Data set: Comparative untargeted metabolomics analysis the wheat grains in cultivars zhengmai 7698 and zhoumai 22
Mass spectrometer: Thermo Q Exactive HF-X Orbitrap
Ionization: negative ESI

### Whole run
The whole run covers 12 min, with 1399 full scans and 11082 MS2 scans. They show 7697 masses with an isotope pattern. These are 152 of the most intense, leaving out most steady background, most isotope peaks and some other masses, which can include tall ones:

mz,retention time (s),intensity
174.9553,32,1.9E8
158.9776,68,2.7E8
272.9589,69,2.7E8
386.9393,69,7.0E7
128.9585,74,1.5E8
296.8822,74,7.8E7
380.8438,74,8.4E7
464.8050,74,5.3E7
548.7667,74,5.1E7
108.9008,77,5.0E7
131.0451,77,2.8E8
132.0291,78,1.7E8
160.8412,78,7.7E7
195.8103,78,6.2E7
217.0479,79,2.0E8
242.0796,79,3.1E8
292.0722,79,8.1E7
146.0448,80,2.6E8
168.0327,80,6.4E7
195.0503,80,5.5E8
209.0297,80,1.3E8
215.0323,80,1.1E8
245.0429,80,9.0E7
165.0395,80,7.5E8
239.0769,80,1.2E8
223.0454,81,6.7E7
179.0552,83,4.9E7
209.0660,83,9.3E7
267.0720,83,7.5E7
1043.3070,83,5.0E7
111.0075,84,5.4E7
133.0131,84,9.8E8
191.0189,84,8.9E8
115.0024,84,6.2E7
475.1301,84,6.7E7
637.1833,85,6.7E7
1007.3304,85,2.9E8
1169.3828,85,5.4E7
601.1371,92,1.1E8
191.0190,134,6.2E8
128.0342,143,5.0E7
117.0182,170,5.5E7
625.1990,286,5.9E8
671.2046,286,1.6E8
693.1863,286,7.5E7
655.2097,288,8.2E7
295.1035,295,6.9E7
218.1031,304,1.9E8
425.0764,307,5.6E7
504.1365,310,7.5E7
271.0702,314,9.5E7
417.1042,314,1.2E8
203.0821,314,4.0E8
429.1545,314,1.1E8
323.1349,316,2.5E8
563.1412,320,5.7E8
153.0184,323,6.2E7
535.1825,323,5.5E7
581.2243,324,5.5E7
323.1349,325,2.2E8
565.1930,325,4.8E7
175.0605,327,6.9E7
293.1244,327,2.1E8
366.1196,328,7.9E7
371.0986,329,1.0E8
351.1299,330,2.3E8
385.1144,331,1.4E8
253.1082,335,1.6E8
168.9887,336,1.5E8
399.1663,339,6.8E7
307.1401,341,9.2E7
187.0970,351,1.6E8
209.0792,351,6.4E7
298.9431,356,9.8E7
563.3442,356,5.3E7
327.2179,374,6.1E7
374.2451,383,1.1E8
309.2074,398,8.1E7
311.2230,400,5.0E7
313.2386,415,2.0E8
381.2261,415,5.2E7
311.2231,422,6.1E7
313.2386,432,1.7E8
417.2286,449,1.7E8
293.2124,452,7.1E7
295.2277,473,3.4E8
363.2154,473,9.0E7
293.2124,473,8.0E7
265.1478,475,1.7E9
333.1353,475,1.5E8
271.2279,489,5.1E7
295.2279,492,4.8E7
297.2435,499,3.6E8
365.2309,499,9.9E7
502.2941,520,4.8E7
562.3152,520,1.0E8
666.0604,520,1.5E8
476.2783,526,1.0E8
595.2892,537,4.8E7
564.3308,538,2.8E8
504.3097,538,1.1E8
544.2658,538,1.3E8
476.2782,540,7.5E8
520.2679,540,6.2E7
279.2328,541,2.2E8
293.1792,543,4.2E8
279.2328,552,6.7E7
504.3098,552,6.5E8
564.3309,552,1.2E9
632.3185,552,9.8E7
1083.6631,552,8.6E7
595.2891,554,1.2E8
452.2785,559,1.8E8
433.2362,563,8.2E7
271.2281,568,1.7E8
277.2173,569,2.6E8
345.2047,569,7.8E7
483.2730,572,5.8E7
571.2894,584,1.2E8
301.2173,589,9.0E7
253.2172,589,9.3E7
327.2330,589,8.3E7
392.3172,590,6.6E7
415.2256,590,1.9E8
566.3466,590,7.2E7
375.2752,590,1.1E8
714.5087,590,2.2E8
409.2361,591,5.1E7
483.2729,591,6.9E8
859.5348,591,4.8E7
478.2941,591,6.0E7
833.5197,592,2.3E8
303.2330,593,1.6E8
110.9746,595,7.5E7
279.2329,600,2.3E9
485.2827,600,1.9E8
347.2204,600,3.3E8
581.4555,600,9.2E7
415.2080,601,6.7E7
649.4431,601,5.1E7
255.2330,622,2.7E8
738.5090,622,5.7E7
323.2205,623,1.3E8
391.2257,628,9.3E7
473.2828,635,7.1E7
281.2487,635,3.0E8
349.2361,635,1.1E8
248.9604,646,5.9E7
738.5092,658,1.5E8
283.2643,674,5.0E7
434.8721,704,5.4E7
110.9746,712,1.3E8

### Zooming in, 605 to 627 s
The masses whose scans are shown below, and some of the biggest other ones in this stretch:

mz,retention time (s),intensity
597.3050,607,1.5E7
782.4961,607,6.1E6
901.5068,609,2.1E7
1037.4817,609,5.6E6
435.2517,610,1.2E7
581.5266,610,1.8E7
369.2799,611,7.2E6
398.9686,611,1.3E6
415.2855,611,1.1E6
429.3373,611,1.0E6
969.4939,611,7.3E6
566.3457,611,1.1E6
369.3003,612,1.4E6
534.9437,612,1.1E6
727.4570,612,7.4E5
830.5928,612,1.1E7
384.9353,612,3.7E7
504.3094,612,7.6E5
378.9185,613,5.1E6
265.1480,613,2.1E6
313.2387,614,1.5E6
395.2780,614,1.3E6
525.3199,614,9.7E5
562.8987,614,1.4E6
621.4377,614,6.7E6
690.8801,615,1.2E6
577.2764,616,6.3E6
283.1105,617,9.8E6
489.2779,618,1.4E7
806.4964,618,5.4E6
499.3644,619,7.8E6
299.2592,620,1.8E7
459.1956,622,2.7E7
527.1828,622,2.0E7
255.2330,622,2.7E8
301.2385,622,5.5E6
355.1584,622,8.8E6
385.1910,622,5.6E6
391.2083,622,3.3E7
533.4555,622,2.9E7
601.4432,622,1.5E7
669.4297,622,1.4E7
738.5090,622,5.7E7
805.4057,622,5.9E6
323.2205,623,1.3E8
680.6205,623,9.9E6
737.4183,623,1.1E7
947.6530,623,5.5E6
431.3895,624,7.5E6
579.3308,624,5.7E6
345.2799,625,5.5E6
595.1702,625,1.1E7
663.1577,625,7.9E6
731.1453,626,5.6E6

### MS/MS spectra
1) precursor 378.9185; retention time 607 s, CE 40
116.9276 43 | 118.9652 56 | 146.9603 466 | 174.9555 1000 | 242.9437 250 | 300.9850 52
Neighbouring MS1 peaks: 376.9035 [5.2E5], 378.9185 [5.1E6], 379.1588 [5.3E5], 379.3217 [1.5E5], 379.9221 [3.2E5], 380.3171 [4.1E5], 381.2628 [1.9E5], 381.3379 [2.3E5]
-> Likely inorganic or metal-containing ion.

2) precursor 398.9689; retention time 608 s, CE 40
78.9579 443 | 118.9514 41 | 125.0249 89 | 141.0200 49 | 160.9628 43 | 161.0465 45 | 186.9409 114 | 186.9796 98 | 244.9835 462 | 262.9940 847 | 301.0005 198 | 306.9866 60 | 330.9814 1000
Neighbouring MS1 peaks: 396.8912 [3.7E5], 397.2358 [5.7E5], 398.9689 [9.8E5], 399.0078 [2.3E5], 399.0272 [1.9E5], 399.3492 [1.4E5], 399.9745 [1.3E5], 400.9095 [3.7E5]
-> Likely inorganic or metal-containing ion.

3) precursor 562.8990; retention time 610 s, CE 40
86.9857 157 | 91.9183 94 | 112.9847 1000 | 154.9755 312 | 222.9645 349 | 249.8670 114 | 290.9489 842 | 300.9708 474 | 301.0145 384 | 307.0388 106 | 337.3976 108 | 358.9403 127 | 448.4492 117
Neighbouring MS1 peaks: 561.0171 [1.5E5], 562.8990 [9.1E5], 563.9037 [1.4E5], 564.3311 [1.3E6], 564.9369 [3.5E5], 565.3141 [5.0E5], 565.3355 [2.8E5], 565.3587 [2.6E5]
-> Likely inorganic or metal-containing ion.

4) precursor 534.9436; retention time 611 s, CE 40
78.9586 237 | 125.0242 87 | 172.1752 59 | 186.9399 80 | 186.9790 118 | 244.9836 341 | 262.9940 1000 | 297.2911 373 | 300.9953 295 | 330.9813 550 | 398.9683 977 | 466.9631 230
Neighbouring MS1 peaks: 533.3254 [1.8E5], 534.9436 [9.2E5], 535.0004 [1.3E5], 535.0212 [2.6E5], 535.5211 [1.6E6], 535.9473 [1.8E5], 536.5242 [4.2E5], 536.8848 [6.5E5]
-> Likely inorganic or metal-containing ion. The spectrum may be mixed.

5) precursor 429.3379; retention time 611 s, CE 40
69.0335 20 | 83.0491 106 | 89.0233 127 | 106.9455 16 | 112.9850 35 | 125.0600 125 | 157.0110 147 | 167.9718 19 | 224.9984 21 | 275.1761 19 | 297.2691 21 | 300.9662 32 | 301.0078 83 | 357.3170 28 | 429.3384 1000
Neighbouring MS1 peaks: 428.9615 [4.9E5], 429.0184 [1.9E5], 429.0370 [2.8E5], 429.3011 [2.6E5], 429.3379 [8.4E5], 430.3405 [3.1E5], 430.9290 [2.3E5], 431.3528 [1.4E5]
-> Unknown. The spectrum may be mixed.

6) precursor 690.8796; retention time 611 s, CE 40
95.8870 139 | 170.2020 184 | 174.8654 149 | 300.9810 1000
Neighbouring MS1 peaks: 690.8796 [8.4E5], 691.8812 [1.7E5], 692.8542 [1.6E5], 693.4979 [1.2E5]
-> Likely inorganic or metal-containing ion.

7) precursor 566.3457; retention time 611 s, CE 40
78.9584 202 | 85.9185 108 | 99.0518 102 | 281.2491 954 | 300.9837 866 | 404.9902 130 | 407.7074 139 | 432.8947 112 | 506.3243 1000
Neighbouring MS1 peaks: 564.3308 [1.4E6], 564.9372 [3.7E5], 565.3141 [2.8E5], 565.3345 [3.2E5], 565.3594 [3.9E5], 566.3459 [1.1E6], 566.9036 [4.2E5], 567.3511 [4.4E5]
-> Best ion formula, uncertain: C27H53NO9P-. This scan alone may not settle the call.

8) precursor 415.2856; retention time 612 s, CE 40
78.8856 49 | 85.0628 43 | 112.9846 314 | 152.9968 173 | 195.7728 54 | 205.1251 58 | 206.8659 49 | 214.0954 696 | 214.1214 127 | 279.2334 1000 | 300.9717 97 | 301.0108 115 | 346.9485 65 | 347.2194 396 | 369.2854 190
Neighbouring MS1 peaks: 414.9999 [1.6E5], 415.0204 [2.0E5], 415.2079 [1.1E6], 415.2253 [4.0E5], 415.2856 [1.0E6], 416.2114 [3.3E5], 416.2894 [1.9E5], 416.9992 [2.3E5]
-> Ion formula C26H39O4-; adduct and structure open. This ion alone may not settle the call. The spectrum may be mixed.

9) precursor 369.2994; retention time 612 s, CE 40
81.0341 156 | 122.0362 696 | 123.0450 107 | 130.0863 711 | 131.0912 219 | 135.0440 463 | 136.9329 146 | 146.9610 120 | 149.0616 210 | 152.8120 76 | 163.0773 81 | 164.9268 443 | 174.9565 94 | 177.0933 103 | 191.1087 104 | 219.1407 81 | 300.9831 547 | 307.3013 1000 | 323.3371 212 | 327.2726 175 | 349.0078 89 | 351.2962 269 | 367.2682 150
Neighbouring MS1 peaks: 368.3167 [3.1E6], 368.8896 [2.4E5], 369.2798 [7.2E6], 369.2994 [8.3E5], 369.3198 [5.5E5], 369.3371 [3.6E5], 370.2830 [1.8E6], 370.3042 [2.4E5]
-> Best ion formula, uncertain: C22H41O4-. The spectrum may be mixed.

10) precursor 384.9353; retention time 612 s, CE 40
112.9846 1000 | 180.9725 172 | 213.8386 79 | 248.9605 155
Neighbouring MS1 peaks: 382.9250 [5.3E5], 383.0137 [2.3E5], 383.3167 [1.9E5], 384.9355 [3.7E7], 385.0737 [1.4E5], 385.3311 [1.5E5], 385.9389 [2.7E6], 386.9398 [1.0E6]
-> Reads as salt cluster ion (C6O6F9Na2-).

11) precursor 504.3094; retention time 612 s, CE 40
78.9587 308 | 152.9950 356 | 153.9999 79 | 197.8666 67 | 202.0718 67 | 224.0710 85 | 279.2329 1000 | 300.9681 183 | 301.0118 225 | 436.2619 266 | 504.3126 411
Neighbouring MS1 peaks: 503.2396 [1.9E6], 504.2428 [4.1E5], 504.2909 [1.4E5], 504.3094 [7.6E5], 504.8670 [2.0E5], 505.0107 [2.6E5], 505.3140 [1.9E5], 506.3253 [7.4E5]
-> C25H47NO7P-; most likely C25H48NO7P as [M-H]-. No structure assigned. The spectrum may be mixed.

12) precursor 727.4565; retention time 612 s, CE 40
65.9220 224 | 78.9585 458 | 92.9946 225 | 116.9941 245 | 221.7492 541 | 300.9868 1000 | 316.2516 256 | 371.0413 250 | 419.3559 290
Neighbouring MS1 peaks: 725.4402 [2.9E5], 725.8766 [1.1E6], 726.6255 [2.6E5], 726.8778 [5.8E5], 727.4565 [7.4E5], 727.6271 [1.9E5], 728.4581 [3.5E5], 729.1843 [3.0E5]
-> Best ion formula, uncertain: C39H68O10P-. This scan alone may not settle the call. Much of the strong signal is not assigned to this ion. The spectrum may be mixed.

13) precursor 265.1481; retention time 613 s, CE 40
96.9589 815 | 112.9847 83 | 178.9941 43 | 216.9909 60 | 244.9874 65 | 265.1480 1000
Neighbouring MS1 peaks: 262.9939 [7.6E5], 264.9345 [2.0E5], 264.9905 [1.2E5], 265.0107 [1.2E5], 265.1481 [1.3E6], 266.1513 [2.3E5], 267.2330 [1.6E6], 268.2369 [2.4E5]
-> Ranked ion formulas (unconfirmed): C12H25O4S- 0.46.

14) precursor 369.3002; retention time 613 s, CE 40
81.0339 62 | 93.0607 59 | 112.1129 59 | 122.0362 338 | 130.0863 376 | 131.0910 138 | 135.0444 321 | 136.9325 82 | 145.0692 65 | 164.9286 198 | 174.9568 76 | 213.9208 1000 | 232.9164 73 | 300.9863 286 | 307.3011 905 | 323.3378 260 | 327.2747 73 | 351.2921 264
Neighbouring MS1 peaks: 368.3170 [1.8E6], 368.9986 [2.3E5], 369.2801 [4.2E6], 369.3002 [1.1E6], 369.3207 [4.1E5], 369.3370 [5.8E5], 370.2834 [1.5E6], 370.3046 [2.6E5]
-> Best ion formula, uncertain: C22H41O4-. The spectrum may be mixed.

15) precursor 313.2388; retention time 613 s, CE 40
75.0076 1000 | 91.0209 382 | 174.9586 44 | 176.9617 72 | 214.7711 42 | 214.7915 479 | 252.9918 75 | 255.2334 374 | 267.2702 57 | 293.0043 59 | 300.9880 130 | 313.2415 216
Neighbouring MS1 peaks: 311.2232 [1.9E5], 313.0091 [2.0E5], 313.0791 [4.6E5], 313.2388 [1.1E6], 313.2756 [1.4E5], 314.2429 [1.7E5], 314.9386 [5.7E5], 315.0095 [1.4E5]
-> Ion formula C18H33O4-; adduct and structure open.

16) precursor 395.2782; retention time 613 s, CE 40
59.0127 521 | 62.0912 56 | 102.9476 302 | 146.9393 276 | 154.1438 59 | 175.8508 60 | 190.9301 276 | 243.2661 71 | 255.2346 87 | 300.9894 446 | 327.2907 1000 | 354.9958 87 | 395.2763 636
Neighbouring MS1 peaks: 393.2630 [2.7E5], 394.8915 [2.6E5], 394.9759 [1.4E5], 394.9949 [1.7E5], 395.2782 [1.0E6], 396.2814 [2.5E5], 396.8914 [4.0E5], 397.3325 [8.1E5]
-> Best ion formula, uncertain: C21H40NaO5-. This ion alone may not settle the call.

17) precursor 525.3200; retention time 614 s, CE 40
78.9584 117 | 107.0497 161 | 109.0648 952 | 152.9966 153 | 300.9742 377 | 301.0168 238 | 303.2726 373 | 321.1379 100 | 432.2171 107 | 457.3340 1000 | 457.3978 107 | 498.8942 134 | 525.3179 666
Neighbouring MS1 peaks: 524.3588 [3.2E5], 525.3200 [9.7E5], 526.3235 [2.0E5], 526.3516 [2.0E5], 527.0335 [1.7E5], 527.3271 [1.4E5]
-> Best ion formula, uncertain: C30H46NaO6-. This ion alone may not settle the call.

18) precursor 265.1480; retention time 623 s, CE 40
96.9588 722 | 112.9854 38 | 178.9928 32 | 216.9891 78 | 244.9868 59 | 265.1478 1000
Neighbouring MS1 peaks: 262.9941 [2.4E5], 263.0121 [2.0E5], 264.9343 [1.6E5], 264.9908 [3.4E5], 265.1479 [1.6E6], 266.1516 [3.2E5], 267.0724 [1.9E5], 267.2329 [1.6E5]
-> [M-H]- of C12H26O4S; probably Dodecyl sulfate, CCCCCCCCCCCCOS(=O)(=O)O or a near isomer. Likely class: Organic sulfuric acids and derivatives.
Fragment ions:
- 265.1478: C12H25O4S- precursor
- 96.9588: HO4S- loss of C12H24

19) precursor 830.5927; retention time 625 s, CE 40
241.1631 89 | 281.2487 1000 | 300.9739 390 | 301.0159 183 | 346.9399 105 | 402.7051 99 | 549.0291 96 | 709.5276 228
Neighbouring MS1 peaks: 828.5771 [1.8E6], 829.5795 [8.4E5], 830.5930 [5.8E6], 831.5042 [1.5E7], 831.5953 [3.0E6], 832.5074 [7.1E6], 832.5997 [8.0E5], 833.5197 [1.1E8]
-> Best ion formula, uncertain: C45H85NO10P-.

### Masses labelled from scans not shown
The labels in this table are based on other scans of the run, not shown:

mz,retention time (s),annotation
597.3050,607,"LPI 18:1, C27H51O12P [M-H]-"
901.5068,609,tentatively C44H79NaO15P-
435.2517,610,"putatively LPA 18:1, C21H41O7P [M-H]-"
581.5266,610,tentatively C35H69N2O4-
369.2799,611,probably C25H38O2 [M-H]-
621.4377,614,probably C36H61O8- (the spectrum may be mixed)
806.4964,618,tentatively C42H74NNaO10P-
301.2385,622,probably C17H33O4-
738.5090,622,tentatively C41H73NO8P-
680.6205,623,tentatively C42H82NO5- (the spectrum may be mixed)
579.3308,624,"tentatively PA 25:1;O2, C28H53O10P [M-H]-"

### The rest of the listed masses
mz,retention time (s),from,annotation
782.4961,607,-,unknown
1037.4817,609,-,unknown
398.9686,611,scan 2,probably an inorganic or metal-containing ion
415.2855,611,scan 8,probably C26H39O4- (the spectrum may be mixed)
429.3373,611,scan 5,unknown
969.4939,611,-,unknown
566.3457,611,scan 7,tentatively C27H53NO9P-
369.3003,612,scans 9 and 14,tentatively C22H41O4- (the spectrum may be mixed)
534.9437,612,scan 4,probably an inorganic or metal-containing ion
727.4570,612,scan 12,tentatively C39H68O10P- (the spectrum may be mixed)
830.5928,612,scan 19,tentatively C45H85NO10P-
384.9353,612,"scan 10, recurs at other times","probably a salt cluster ion (perhaps background, or a peak's tail)"
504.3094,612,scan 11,probably C25H48NO7P [M-H]- (the spectrum may be mixed)
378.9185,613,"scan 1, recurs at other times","probably an inorganic or metal-containing ion (perhaps background, or a peak's tail)"
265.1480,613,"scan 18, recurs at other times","likely Dodecyl sulfate or an isomer, C12H26O4S [M-H]-, usually a lab contaminant (perhaps background, or a peak's tail)"
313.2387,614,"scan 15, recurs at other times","probably C18H33O4- (perhaps background, or a peak's tail)"
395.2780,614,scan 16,tentatively C21H40NaO5-
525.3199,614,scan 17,tentatively C30H46NaO6-
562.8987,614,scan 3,probably an inorganic or metal-containing ion
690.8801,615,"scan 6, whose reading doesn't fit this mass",unknown
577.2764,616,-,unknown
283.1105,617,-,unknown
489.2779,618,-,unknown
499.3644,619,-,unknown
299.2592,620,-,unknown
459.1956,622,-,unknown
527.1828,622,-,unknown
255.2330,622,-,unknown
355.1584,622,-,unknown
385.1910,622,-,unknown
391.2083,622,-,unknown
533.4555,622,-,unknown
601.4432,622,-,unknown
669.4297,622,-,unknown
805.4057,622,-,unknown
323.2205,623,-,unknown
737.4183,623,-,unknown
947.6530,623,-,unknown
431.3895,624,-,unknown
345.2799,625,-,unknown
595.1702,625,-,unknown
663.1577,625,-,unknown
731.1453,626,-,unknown